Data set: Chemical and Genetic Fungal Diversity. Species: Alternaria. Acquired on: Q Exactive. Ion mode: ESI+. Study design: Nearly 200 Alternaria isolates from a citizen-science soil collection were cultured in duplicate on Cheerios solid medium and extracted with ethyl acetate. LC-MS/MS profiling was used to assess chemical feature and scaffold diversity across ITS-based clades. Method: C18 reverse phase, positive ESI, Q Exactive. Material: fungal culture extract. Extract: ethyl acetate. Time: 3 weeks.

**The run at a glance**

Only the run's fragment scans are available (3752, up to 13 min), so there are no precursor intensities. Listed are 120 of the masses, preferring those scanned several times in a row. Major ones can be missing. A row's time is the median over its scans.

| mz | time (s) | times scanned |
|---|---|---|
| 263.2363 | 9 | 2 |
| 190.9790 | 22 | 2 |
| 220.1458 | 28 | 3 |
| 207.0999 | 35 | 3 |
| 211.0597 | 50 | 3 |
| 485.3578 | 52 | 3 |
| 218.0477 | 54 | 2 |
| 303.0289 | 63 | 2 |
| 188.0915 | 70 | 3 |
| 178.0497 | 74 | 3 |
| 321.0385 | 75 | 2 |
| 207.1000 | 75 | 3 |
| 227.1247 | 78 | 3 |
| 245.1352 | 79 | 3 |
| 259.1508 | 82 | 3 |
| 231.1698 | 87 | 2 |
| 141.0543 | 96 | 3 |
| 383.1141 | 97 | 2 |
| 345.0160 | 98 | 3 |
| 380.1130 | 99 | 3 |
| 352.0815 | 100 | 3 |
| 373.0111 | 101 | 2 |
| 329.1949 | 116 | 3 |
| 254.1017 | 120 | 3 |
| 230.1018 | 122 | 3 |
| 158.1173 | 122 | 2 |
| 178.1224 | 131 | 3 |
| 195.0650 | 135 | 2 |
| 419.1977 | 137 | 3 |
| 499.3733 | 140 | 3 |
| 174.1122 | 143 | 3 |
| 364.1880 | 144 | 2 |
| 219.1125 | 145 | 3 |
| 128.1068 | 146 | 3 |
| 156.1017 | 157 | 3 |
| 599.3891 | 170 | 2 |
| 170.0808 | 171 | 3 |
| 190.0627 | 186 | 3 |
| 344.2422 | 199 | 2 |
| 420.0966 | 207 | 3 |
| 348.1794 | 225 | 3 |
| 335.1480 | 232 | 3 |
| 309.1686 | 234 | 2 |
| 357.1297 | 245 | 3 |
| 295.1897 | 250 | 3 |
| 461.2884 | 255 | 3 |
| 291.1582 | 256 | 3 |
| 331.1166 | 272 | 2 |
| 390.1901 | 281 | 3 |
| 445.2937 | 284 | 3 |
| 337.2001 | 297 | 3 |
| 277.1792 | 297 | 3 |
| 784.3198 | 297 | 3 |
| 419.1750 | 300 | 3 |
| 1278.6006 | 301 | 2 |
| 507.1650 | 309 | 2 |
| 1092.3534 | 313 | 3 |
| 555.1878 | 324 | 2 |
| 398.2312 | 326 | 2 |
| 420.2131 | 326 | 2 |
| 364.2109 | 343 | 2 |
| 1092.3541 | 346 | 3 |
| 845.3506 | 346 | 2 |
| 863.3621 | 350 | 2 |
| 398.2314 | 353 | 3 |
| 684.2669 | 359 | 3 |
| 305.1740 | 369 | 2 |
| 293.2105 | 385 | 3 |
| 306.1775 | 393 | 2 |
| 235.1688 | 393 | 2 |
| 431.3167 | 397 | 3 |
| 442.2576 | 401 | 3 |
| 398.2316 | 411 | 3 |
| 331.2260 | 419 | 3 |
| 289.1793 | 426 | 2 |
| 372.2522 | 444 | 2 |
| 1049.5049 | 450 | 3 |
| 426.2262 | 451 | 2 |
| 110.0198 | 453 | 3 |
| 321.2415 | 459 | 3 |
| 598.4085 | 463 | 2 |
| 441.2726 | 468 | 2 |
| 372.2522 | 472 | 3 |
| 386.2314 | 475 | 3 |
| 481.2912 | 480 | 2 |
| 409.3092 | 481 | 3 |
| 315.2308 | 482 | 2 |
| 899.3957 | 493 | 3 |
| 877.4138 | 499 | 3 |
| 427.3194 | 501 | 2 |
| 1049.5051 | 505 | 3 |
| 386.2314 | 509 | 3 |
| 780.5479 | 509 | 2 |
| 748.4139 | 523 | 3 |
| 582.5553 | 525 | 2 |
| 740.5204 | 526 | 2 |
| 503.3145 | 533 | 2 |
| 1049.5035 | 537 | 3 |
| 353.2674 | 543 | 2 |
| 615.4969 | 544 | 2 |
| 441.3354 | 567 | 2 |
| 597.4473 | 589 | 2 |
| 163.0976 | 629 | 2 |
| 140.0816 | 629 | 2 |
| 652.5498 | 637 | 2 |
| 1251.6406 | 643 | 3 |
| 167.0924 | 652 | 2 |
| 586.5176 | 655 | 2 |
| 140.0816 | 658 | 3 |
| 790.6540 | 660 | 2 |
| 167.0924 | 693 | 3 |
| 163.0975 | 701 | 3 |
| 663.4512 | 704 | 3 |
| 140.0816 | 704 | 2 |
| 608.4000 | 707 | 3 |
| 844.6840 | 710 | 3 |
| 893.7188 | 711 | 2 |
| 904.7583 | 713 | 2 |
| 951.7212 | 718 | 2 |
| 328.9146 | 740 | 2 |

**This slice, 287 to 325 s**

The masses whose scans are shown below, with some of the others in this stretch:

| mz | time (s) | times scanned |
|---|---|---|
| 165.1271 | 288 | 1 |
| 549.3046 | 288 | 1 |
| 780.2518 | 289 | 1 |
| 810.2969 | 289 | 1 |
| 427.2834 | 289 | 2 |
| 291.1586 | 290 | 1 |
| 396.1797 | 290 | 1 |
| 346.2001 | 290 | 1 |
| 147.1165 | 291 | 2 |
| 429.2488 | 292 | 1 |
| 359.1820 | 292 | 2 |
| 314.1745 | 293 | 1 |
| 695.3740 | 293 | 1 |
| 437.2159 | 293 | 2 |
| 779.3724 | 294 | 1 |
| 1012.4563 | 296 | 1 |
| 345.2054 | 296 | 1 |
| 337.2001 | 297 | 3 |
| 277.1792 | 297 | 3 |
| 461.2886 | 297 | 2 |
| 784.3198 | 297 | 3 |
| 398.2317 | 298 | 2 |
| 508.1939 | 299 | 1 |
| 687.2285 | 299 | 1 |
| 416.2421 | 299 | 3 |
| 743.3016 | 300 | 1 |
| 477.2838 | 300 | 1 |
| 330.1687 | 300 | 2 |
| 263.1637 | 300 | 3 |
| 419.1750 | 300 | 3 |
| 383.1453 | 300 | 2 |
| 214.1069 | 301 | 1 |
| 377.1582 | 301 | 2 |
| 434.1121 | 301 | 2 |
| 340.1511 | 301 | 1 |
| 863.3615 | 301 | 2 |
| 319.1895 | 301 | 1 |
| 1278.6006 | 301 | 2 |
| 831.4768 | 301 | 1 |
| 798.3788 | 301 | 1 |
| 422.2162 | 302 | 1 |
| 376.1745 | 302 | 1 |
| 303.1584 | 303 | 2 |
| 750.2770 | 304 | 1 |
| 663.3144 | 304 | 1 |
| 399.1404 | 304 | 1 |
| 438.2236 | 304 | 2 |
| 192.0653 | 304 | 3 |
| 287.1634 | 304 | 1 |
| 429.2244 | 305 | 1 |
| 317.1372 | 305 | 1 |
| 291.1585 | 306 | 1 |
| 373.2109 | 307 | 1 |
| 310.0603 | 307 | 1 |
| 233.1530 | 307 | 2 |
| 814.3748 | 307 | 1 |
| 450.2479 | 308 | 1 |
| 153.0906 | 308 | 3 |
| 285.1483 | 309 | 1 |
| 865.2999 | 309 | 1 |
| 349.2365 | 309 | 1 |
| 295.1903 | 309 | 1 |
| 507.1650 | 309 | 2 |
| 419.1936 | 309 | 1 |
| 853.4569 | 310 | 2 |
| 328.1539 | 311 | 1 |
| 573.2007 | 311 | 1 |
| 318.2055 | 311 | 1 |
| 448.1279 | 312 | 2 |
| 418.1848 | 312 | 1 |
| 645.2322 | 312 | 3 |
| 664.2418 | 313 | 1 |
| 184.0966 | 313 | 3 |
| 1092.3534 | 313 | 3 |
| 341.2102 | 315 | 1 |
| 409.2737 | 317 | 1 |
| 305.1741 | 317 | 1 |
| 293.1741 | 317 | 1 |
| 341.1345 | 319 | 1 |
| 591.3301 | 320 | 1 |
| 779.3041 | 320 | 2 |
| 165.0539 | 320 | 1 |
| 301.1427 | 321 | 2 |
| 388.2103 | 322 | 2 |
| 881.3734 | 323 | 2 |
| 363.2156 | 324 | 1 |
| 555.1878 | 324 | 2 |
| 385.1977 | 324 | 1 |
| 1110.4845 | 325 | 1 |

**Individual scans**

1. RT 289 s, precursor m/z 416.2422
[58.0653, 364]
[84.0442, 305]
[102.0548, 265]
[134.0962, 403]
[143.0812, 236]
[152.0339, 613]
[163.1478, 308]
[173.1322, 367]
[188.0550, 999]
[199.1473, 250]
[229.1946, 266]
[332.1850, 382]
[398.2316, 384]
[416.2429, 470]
Likely formula C24H33NO5 ([M+H]+, ion C24H34NO5+).
Annotated peaks:
  m/z 416.2429 C24H34NO5+ precursor
  m/z 398.2316 C24H32NO4+ loss of H2O
  m/z 332.1850 C19H26NO4+ loss of C5H8O
  m/z 229.1946 C17H25+
  m/z 199.1473 C15H19+
  m/z 188.0550 C7H10NO5+
  m/z 173.1322 C13H17+
  m/z 163.1478 C12H19+
  m/z 152.0339 C7H6NO3+
  m/z 134.0962 C9H12N+
  m/z 102.0548 C4H8NO2+
  m/z 84.0442 C4H6NO+
  m/z 58.0653 C3H8N+

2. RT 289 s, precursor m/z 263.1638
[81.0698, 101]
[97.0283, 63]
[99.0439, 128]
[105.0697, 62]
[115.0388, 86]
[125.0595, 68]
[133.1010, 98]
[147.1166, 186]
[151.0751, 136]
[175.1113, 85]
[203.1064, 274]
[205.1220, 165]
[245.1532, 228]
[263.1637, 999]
The ion is C16H23O3+.
Annotated peaks:
  m/z 263.1637 C16H23O3+ precursor
  m/z 245.1532 C16H21O2+ loss of H2O
  m/z 205.1220 C13H17O2+ loss of C3H6O
  m/z 203.1064 C13H15O2+ loss of C3H8O
  m/z 175.1113 C12H15O+ loss of C4H8O2
  m/z 151.0751 C9H11O2+
  m/z 147.1166 C11H15+
  m/z 133.1010 C10H13+
  m/z 125.0595 C7H9O2+
  m/z 115.0388 C5H7O3+
  m/z 105.0697 C8H9+
  m/z 99.0439 C5H7O2+
  m/z 97.0283 C5H5O2+
  m/z 81.0698 C6H9+

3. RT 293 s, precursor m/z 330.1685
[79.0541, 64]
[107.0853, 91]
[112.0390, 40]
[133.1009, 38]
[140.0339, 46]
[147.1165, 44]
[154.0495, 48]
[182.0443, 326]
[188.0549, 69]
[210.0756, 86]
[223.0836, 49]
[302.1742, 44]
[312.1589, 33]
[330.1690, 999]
The ion is C19H24NO4+.
Annotated peaks:
  m/z 330.1690 C19H24NO4+ precursor
  m/z 312.1589 C19H22NO3+ loss of H2O
  m/z 302.1742 C18H24NO3+ loss of CO
  m/z 223.0836 C11H13NO4+•
  m/z 210.0756 C10H12NO4+
  m/z 182.0443 C8H8NO4+
  m/z 154.0495 C7H8NO3+
  m/z 147.1165 C11H15+
  m/z 140.0339 C6H6NO3+
  m/z 133.1009 C10H13+
  m/z 112.0390 C5H6NO2+
  m/z 107.0853 C8H11+
  m/z 79.0541 C6H7+

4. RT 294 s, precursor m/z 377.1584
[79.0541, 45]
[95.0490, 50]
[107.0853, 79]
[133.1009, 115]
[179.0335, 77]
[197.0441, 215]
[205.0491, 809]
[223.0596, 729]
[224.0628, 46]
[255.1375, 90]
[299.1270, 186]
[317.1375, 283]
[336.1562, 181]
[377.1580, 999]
The ion is C20H25O7+.
Annotated peaks:
  m/z 377.1580 C20H25O7+ precursor
  m/z 336.1562 C18H24O6+•
  m/z 317.1375 C18H21O5+ loss of C2H4O2
  m/z 299.1270 C18H19O4+ loss of C2H6O3
  m/z 255.1375 C17H19O2+
  m/z 223.0596 C11H11O5+
  m/z 205.0491 C11H9O4+
  m/z 197.0441 C9H9O5+
  m/z 179.0335 C9H7O4+
  m/z 133.1009 C10H13+
  m/z 107.0853 C8H11+
  m/z 95.0490 C6H7O+
  m/z 79.0541 C6H7+

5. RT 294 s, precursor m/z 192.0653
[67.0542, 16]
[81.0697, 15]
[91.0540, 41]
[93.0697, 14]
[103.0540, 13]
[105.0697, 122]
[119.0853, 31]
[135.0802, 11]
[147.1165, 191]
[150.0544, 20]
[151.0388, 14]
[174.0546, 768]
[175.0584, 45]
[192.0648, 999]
Likely formula C10H9NO3 ([M+H]+, ion C10H10NO3+).
Annotated peaks:
  m/z 192.0648 C10H10NO3+ precursor
  m/z 174.0546 C10H8NO2+ loss of H2O
  m/z 105.0697 C8H9+ loss of C2HNO3
  m/z 91.0540 C7H7+

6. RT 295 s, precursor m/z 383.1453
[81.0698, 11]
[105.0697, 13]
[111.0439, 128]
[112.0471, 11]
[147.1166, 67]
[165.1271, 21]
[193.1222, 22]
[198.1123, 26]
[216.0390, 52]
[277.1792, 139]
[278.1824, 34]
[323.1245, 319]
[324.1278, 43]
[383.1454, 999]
Likely formula C20H24O6 ([M+Na]+, ion C20H24NaO6+).
Annotated peaks:
  m/z 383.1454 C20H24NaO6+ precursor
  m/z 323.1245 C18H20NaO4+ loss of C2H4O2
  m/z 216.0390 C10H9NaO4+•
  m/z 193.1222 C12H17O2+
  m/z 165.1271 C11H17O+
  m/z 147.1166 C11H15+
  m/z 111.0439 C6H7O2+
  m/z 105.0697 C8H9+

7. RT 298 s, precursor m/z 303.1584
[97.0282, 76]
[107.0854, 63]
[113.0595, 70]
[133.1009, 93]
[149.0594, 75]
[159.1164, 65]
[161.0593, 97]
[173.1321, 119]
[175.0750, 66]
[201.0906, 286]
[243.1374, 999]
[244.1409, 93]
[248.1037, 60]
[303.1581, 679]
The ion is C18H23O4+.
Annotated peaks:
  m/z 303.1581 C18H23O4+ precursor
  m/z 243.1374 C16H19O2+ loss of C2H4O2
  m/z 201.0906 C13H13O2+
  m/z 175.0750 C11H11O2+
  m/z 173.1321 C13H17+
  m/z 161.0593 C10H9O2+
  m/z 159.1164 C12H15+
  m/z 149.0594 C9H9O2+
  m/z 133.1009 C10H13+
  m/z 113.0595 C6H9O2+
  m/z 107.0854 C8H11+
  m/z 97.0282 C5H5O2+

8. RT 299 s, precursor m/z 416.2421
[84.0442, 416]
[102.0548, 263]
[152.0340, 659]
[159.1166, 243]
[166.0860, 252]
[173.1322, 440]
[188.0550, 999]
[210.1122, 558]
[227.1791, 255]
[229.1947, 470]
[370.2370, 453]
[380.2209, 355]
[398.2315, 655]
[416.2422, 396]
The ion is C24H34NO5+.
Annotated peaks:
  m/z 416.2422 C24H34NO5+ precursor
  m/z 398.2315 C24H32NO4+ loss of H2O
  m/z 380.2209 C24H30NO3+ loss of 2 H2O
  m/z 370.2370 C23H32NO3+ loss of CH2O2
  m/z 229.1947 C17H25+
  m/z 227.1791 C17H23+
  m/z 210.1122 C11H16NO3+
  m/z 188.0550 C7H10NO5+
  m/z 173.1322 C13H17+
  m/z 166.0860 C9H12NO2+
  m/z 159.1166 C12H15+
  m/z 152.0340 C7H6NO3+
  m/z 102.0548 C4H8NO2+
  m/z 84.0442 C4H6NO+

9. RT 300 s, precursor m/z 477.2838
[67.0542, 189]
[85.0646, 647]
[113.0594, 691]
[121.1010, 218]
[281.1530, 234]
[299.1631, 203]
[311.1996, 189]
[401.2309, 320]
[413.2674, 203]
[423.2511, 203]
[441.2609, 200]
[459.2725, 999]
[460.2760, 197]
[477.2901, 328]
The ion is C27H41O7+.
Annotated peaks:
  m/z 459.2725 C27H39O6+ loss of H2O
  m/z 423.2511 C27H35O4+ loss of 3 H2O
  m/z 413.2674 C26H37O4+ loss of CH2O2 + H2O
  m/z 401.2309 C24H33O5+ loss of C3H8O2
  m/z 311.1996 C21H27O2+
  m/z 299.1631 C19H23O3+
  m/z 121.1010 C9H13+
  m/z 113.0594 C6H9O2+
  m/z 85.0646 C5H9O+
  m/z 67.0542 C5H7+

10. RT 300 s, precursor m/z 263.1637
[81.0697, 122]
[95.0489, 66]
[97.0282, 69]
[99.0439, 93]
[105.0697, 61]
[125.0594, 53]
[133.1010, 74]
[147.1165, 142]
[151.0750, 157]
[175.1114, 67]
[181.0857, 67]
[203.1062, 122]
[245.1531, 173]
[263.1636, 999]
Likely formula C16H22O3 ([M+H]+, ion C16H23O3+).
Annotated peaks:
  m/z 263.1636 C16H23O3+ precursor
  m/z 245.1531 C16H21O2+ loss of H2O
  m/z 203.1062 C13H15O2+ loss of C3H8O
  m/z 181.0857 C10H13O3+ loss of C6H10
  m/z 175.1114 C12H15O+ loss of C4H8O2
  m/z 151.0750 C9H11O2+
  m/z 147.1165 C11H15+
  m/z 133.1010 C10H13+
  m/z 125.0594 C7H9O2+
  m/z 105.0697 C8H9+
  m/z 99.0439 C5H7O2+
  m/z 97.0282 C5H5O2+
  m/z 95.0489 C6H7O+
  m/z 81.0697 C6H9+

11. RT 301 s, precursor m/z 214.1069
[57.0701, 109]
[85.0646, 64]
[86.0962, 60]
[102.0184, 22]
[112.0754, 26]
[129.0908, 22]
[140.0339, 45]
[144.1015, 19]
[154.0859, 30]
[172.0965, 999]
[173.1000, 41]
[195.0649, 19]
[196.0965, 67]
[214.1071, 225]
Likely formula C10H15NO4 ([M+H]+, ion C10H16NO4+).
Annotated peaks:
  m/z 214.1071 C10H16NO4+ precursor
  m/z 196.0965 C10H14NO3+ loss of H2O
  m/z 172.0965 C8H14NO3+ loss of C2H2O
  m/z 140.0339 C6H6NO3+ loss of C4H10O
  m/z 86.0962 C5H12N+
  m/z 85.0646 C5H9O+
  m/z 57.0701 C4H9+

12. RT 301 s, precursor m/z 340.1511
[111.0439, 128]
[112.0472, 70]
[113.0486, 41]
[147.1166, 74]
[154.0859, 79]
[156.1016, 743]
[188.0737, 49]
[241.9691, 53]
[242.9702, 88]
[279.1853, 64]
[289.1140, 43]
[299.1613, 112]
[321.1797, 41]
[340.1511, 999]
The ion is C18H23NNaO4+. This ion alone may not settle the call.
Annotated peaks:
  m/z 340.1511 C18H23NNaO4+ precursor
  m/z 156.1016 C8H14NO2+
  m/z 154.0859 C8H12NO2+
  m/z 147.1166 C11H15+
  m/z 111.0439 C6H7O2+

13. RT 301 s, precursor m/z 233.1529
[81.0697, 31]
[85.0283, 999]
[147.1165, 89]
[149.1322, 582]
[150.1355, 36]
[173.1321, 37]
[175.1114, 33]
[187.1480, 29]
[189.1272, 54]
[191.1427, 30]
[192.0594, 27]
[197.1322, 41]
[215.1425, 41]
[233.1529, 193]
The ion is C15H21O2+.
Annotated peaks:
  m/z 233.1529 C15H21O2+ precursor
  m/z 215.1425 C15H19O+ loss of H2O
  m/z 197.1322 C15H17+ loss of 2 H2O
  m/z 189.1272 C13H17O+ loss of C2H4O
  m/z 149.1322 C11H17+ loss of C4H4O2
  m/z 147.1165 C11H15+ loss of C4H6O2
  m/z 85.0283 C4H5O2+

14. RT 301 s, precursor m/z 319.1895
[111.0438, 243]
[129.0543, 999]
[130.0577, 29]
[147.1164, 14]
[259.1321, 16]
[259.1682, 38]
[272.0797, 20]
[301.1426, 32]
The ion is C19H27O4+.
Annotated peaks:
  m/z 129.0543 C6H9O3+
  m/z 111.0438 C6H7O2+

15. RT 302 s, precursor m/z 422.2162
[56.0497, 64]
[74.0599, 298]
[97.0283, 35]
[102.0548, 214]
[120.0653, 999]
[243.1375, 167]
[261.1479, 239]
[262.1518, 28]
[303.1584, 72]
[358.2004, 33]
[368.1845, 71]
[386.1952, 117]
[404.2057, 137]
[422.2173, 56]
Likely formula C22H31NO7 ([M+H]+, ion C22H32NO7+). Class: Carboxylic acids and derivatives.
Annotated peaks:
  m/z 422.2173 C22H32NO7+ precursor
  m/z 404.2057 C22H30NO6+ loss of H2O
  m/z 386.1952 C22H28NO5+ loss of 2 H2O
  m/z 368.1845 C22H26NO4+ loss of 3 H2O
  m/z 303.1584 C18H23O4+
  m/z 261.1479 C16H21O3+
  m/z 243.1375 C16H19O2+
  m/z 120.0653 C4H10NO3+
  m/z 102.0548 C4H8NO2+
  m/z 74.0599 C3H8NO+
  m/z 56.0497 C3H6N+

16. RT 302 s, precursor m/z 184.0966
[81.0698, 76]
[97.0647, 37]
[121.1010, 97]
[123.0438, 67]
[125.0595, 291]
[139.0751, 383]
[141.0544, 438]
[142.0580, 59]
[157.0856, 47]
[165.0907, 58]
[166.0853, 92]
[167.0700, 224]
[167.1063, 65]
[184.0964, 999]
Likely formula C9H13NO3 ([M+H]+, ion C9H14NO3+).
Annotated peaks:
  m/z 184.0964 C9H14NO3+ precursor
  m/z 167.0700 C9H11O3+ loss of NH3
  m/z 166.0853 C9H12NO2+ loss of H2O
  m/z 157.0856 C8H13O3+ loss of HCN
  m/z 141.0544 C7H9O3+ loss of C2H5N
  m/z 139.0751 C8H11O2+ loss of CH3NO
  m/z 125.0595 C7H9O2+ loss of C2H5NO
  m/z 123.0438 C7H7O2+ loss of C2H7NO
  m/z 97.0647 C6H9O+ loss of C3H5NO2
  m/z 81.0698 C6H9+

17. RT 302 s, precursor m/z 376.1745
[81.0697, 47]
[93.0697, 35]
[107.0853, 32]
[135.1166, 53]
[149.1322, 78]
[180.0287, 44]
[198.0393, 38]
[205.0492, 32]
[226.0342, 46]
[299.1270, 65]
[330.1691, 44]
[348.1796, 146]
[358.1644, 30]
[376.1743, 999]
Likely formula C20H25NO6 ([M+H]+, ion C20H26NO6+).
Annotated peaks:
  m/z 376.1743 C20H26NO6+ precursor
  m/z 358.1644 C20H24NO5+ loss of H2O
  m/z 348.1796 C19H26NO5+ loss of CO
  m/z 330.1691 C19H24NO4+ loss of CH2O2
  m/z 299.1270 C18H19O4+ loss of C2H7NO2
  m/z 226.0342 C9H8NO6+
  m/z 205.0492 C11H9O4+
  m/z 198.0393 C8H8NO5+
  m/z 180.0287 C8H6NO4+
  m/z 149.1322 C11H17+
  m/z 135.1166 C10H15+
  m/z 107.0853 C8H11+
  m/z 93.0697 C7H9+
  m/z 81.0697 C6H9+

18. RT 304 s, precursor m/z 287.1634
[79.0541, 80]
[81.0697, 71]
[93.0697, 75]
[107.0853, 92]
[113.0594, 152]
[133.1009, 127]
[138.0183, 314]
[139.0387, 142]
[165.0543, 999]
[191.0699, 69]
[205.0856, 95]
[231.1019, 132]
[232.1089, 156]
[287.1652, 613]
The ion is C18H23O3+.
Annotated peaks:
  m/z 287.1652 C18H23O3+ precursor
  m/z 232.1089 C14H16O3+•
  m/z 231.1019 C14H15O3+ loss of C4H8
  m/z 205.0856 C12H13O3+ loss of C6H10
  m/z 191.0699 C11H11O3+ loss of C7H12
  m/z 165.0543 C9H9O3+
  m/z 139.0387 C7H7O3+
  m/z 133.1009 C10H13+
  m/z 113.0594 C6H9O2+
  m/z 107.0853 C8H11+
  m/z 93.0697 C7H9+
  m/z 81.0697 C6H9+
  m/z 79.0541 C6H7+

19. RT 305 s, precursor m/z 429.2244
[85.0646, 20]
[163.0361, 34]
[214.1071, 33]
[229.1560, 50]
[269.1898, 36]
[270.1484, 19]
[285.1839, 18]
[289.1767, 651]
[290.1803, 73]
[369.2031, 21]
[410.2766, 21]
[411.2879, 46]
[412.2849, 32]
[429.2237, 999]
Likely formula C23H34O6 ([M+Na]+, ion C23H34NaO6+).
Annotated peaks:
  m/z 429.2237 C23H34NaO6+ precursor
  m/z 289.1767 C16H26NaO3+
  m/z 269.1898 C19H25O+
  m/z 229.1560 C14H22NaO+
  m/z 163.0361 C7H8NaO3+

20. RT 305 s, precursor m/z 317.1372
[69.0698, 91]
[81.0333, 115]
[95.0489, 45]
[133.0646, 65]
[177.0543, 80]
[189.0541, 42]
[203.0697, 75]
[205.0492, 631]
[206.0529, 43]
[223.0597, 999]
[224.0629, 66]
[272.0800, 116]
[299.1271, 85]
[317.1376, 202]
The ion is C18H21O5+.
Annotated peaks:
  m/z 317.1376 C18H21O5+ precursor
  m/z 299.1271 C18H19O4+ loss of H2O
  m/z 223.0597 C11H11O5+ loss of C7H10
  m/z 205.0492 C11H9O4+
  m/z 203.0697 C12H11O3+
  m/z 189.0541 C11H9O3+
  m/z 177.0543 C10H9O3+
  m/z 133.0646 C9H9O+
  m/z 95.0489 C6H7O+
  m/z 81.0333 C5H5O+
  m/z 69.0698 C5H9+

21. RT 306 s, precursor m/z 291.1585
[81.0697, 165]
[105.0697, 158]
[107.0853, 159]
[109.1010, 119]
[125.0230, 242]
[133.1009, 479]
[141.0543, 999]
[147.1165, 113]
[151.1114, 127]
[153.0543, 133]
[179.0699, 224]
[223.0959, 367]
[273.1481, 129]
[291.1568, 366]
The ion is C17H23O4+.
Annotated peaks:
  m/z 291.1568 C17H23O4+ precursor
  m/z 273.1481 C17H21O3+ loss of H2O
  m/z 223.0959 C12H15O4+ loss of C5H8
  m/z 179.0699 C10H11O3+
  m/z 153.0543 C8H9O3+
  m/z 151.1114 C10H15O+
  m/z 147.1165 C11H15+
  m/z 141.0543 C7H9O3+
  m/z 133.1009 C10H13+
  m/z 125.0230 C6H5O3+
  m/z 109.1010 C8H13+
  m/z 107.0853 C8H11+
  m/z 105.0697 C8H9+
  m/z 81.0697 C6H9+

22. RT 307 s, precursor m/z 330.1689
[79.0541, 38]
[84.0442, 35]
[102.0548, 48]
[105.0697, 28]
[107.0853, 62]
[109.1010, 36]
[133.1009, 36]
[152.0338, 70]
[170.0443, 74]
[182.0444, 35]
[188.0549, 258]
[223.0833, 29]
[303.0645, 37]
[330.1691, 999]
Likely formula C19H23NO4 ([M+H]+, ion C19H24NO4+).
Annotated peaks:
  m/z 330.1691 C19H24NO4+ precursor
  m/z 223.0833 C11H13NO4+•
  m/z 182.0444 C8H8NO4+
  m/z 170.0443 C7H8NO4+
  m/z 152.0338 C7H6NO3+
  m/z 133.1009 C10H13+
  m/z 109.1010 C8H13+
  m/z 107.0853 C8H11+
  m/z 105.0697 C8H9+
  m/z 102.0548 C4H8NO2+
  m/z 84.0442 C4H6NO+
  m/z 79.0541 C6H7+

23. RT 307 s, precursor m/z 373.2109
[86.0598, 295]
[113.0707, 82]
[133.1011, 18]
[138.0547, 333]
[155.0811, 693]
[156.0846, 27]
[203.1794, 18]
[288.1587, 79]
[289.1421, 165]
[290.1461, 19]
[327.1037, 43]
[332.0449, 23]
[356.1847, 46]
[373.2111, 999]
Best ion formula, uncertain: C21H29N2O4+.
Annotated peaks:
  m/z 373.2111 C21H29N2O4+ precursor
  m/z 356.1847 C21H26NO4+ loss of NH3
  m/z 289.1421 C17H21O4+ loss of C4H8N2
  m/z 288.1587 C17H22NO3+ loss of C4H7NO
  m/z 155.0811 C7H11N2O2+
  m/z 138.0547 C7H8NO2+
  m/z 113.0707 C5H9N2O+
  m/z 86.0598 C4H8NO+

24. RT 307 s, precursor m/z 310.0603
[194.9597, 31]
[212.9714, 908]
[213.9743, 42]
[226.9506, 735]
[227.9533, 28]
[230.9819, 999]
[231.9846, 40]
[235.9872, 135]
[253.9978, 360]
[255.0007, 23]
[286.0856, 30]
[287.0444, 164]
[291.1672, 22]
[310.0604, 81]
Likely inorganic or metal-containing ion.

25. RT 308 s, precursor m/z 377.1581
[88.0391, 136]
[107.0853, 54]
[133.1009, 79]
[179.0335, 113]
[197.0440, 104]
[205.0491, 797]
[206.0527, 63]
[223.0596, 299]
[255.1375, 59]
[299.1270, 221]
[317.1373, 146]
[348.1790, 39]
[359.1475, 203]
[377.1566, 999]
Likely formula C20H24O7 ([M+H]+, ion C20H25O7+).
Annotated peaks:
  m/z 377.1566 C20H25O7+ precursor
  m/z 359.1475 C20H23O6+ loss of H2O
  m/z 317.1373 C18H21O5+ loss of C2H4O2
  m/z 299.1270 C18H19O4+ loss of C2H6O3
  m/z 255.1375 C17H19O2+
  m/z 223.0596 C11H11O5+
  m/z 205.0491 C11H9O4+
  m/z 197.0440 C9H9O5+
  m/z 179.0335 C9H7O4+
  m/z 133.1009 C10H13+
  m/z 107.0853 C8H11+

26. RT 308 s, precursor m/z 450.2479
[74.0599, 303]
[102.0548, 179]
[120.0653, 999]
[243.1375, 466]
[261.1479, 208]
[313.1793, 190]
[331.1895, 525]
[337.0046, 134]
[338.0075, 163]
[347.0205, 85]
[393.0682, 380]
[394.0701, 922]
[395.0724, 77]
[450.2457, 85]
Likely formula C24H35NO7 ([M+H]+, ion C24H36NO7+).
Annotated peaks:
  m/z 450.2457 C24H36NO7+ precursor
  m/z 331.1895 C20H27O4+
  m/z 313.1793 C20H25O3+
  m/z 261.1479 C16H21O3+
  m/z 243.1375 C16H19O2+
  m/z 120.0653 C4H10NO3+
  m/z 102.0548 C4H8NO2+
  m/z 74.0599 C3H8NO+

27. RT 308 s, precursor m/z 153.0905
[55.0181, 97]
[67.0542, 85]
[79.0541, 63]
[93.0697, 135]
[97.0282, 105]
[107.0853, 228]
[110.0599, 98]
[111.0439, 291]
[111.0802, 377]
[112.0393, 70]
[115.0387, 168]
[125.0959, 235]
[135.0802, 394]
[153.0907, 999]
The ion is C9H13O2+.
Annotated peaks:
  m/z 153.0907 C9H13O2+ precursor
  m/z 135.0802 C9H11O+ loss of H2O
  m/z 125.0959 C8H13O+ loss of CO
  m/z 111.0802 C7H11O+ loss of C2H2O
  m/z 111.0439 C6H7O2+ loss of C3H6
  m/z 107.0853 C8H11+ loss of CH2O2
  m/z 97.0282 C5H5O2+ loss of C4H8
  m/z 93.0697 C7H9+ loss of C2H4O2
  m/z 79.0541 C6H7+ loss of C3H6O2
  m/z 67.0542 C5H7+ loss of C4H6O2
  m/z 55.0181 C3H3O+ loss of C6H10O

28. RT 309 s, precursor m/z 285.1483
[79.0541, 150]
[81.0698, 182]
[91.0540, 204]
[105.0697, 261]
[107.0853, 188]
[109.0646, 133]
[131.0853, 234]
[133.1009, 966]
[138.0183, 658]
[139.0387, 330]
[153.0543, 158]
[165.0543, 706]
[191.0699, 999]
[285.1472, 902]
The ion is C18H21O3+.
Annotated peaks:
  m/z 285.1472 C18H21O3+ precursor
  m/z 191.0699 C11H11O3+ loss of C7H10
  m/z 165.0543 C9H9O3+
  m/z 153.0543 C8H9O3+
  m/z 139.0387 C7H7O3+
  m/z 133.1009 C10H13+
  m/z 131.0853 C10H11+
  m/z 109.0646 C7H9O+
  m/z 107.0853 C8H11+
  m/z 105.0697 C8H9+
  m/z 91.0540 C7H7+
  m/z 81.0698 C6H9+
  m/z 79.0541 C6H7+

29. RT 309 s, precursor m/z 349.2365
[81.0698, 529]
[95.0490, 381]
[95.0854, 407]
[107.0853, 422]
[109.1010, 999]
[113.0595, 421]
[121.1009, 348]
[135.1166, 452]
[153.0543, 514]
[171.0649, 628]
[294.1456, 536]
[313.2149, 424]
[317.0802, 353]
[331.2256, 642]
The ion is C21H33O4+. Class: Prenol lipids.
Annotated peaks:
  m/z 331.2256 C21H31O3+ loss of H2O
  m/z 313.2149 C21H29O2+ loss of 2 H2O
  m/z 171.0649 C8H11O4+
  m/z 153.0543 C8H9O3+
  m/z 135.1166 C10H15+
  m/z 121.1009 C9H13+
  m/z 113.0595 C6H9O2+
  m/z 109.1010 C8H13+
  m/z 107.0853 C8H11+
  m/z 95.0854 C7H11+
  m/z 95.0490 C6H7O+
  m/z 81.0698 C6H9+

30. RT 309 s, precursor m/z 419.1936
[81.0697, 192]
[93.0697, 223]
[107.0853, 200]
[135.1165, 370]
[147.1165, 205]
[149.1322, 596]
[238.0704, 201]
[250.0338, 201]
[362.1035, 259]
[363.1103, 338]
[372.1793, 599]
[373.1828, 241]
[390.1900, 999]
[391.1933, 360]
Best ion formula, uncertain: C23H28N2NaO4+. A better scan would help confirm this.
Annotated peaks:
  m/z 390.1900 C22H27N2NaO3+•
  m/z 372.1793 C22H25N2NaO2+•
  m/z 250.0338 C12H7N2NaO3+•
  m/z 238.0704 C12H11N2NaO2+•
  m/z 149.1322 C11H17+
  m/z 147.1165 C11H15+
  m/z 135.1165 C10H15+
  m/z 107.0853 C8H11+
  m/z 93.0697 C7H9+
  m/z 81.0697 C6H9+

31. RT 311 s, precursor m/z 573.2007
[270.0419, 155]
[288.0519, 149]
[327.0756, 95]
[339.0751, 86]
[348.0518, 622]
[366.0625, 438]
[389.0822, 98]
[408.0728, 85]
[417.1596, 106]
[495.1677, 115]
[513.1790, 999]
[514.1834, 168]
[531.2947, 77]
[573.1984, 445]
Precursor loses C2H4O2 to 513.1790. Formula: undetermined. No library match.

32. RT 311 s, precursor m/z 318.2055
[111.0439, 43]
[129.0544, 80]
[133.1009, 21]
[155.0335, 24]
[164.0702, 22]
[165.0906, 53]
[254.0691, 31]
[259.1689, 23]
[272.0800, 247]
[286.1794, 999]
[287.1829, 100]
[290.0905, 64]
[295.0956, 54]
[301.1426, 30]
The ion is C19H28NO3+.
Annotated peaks:
  m/z 286.1794 C18H24NO2+ loss of CH4O
  m/z 165.0906 C10H13O2+
  m/z 129.0544 C6H9O3+
  m/z 111.0439 C6H7O2+

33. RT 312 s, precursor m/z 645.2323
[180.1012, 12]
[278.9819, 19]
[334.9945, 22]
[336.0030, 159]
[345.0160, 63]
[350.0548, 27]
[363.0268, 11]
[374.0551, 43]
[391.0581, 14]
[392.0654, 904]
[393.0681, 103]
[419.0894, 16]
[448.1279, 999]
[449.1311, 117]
Best ion formula, uncertain: C33H39O13+. The selected precursor is its M+2 isotope peak.

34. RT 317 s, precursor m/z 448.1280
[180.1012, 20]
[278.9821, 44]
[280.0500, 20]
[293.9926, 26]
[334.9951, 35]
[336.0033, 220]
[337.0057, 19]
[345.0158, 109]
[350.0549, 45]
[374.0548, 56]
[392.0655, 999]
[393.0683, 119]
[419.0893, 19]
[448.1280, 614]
Likely metal adduct ion.

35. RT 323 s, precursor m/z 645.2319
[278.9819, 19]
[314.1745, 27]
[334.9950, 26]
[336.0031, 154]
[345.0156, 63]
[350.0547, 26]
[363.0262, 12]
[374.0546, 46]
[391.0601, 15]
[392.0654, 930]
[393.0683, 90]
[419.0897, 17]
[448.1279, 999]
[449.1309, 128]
Best ion formula, uncertain: C33H39O13+. The selected precursor is its M+2 isotope peak.

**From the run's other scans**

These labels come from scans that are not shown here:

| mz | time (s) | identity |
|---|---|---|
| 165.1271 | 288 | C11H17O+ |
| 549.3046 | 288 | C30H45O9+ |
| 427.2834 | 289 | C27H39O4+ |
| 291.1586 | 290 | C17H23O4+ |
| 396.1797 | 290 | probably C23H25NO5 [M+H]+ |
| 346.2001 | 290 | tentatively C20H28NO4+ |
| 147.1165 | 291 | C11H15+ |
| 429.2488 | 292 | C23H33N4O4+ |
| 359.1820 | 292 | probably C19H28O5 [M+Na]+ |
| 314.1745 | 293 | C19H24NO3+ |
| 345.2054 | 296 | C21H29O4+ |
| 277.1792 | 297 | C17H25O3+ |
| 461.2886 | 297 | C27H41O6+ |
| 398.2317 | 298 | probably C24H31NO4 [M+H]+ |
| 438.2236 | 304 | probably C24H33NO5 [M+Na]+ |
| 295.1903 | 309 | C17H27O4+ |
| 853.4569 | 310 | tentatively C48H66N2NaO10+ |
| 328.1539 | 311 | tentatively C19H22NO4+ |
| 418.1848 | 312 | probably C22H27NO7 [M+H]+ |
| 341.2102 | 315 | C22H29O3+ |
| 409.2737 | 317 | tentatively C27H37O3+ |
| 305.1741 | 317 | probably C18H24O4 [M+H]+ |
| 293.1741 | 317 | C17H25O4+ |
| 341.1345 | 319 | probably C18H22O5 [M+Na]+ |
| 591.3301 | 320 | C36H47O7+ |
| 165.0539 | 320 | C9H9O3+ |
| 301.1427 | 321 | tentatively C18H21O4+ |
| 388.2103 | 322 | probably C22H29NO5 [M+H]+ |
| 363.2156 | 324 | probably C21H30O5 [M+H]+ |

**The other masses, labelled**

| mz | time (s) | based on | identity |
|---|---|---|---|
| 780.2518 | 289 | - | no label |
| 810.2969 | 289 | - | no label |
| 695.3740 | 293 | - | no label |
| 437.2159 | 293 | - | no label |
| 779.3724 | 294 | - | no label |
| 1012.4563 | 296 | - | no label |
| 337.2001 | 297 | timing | probably [M+H]+ of the molecule that gives 359.1820 (C19H28O5) |
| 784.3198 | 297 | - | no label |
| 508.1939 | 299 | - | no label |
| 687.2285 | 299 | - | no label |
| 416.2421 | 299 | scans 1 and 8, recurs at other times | probably C24H33NO5 [M+H]+ (perhaps background, or a peak's tail) |
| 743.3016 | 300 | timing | probably [2M+Na]+ of the molecule that gives 383.1453 (C20H24O6) |
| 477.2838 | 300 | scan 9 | C27H41O7+ |
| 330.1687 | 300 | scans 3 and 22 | probably C19H23NO4 [M+H]+ |
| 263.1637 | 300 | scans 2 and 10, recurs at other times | probably C16H22O3 [M+H]+ (perhaps background, or a peak's tail) |
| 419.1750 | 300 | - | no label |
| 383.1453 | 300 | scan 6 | probably C20H24O6 [M+Na]+ |
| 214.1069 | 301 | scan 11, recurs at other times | probably C10H15NO4 [M+H]+ (perhaps background, or a peak's tail) |
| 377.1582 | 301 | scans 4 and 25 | probably C20H24O7 [M+H]+ |
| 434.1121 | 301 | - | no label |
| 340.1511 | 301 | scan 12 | probably C18H23NNaO4+ |
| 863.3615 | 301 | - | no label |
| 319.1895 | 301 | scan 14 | C19H27O4+ |
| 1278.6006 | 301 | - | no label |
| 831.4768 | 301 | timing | probably [2M+H]+ of the molecule that gives 438.2236 (C24H33NO5) |
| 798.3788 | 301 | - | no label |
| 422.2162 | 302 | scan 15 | probably C22H31NO7 [M+H]+ |
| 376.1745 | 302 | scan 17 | probably C20H25NO6 [M+H]+ |
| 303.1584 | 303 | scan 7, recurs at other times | C18H23O4+ (perhaps background, or a peak's tail) |
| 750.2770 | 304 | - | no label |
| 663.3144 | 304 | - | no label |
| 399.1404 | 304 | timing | probably [M+Na]+ of the molecule that gives 377.1582 (C20H24O7) |
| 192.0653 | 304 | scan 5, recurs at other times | probably C10H9NO3 [M+H]+ (perhaps background, or a peak's tail) |
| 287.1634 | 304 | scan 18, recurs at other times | C18H23O3+ (perhaps background, or a peak's tail) |
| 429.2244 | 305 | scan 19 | probably C23H34O6 [M+Na]+ |
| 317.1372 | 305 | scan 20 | C18H21O5+ |
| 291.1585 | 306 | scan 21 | C17H23O4+ |
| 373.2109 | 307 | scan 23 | tentatively C21H29N2O4+ |
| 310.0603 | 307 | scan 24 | probably an inorganic or metal-containing ion |
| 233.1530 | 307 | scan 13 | C15H21O2+ |
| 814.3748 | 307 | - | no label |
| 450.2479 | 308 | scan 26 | probably C24H35NO7 [M+H]+ |
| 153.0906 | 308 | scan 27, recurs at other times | C9H13O2+ (perhaps background, or a peak's tail) |
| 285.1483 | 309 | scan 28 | C18H21O3+ |
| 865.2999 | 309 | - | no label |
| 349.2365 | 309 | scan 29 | C21H33O4+ |
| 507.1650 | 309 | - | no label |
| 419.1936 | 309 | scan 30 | tentatively C23H28N2NaO4+ |
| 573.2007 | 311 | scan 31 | no label |
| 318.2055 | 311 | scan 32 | C19H28NO3+ |
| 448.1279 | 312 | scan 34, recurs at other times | probably a metal adduct ion (perhaps background, or a peak's tail) |
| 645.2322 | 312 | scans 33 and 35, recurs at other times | perhaps an isotope peak of C33H39O13+ (perhaps background, or a peak's tail) |
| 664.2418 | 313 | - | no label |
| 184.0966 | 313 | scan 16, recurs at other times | probably C9H13NO3 [M+H]+ (perhaps background, or a peak's tail) |
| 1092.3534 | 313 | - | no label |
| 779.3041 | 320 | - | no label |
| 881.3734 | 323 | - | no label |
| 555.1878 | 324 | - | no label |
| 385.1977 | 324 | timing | probably [M+Na]+ of the molecule that gives 363.2156 (C21H30O5) |
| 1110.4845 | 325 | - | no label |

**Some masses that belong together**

- At 292 s, 2 masses probably come from one molecule, C19H28O5: 359.1820 [M+Na]+ and 337.2001 [M+H]+.
- At 300 s, 2 masses probably come from one molecule, C20H24O6: 383.1453 [M+Na]+ and 743.3016 [2M+Na]+.
- At 301 s, 2 masses probably come from one molecule, C20H24O7: 377.1582 [M+H]+ and 399.1404 [M+Na]+.
- At 304 s, 2 masses probably come from one molecule, C24H33NO5: 438.2236 [M+Na]+ and 831.4768 [2M+H]+.
- At 324 s, 2 masses probably come from one molecule, C21H30O5: 363.2156 [M+H]+ and 385.1977 [M+Na]+.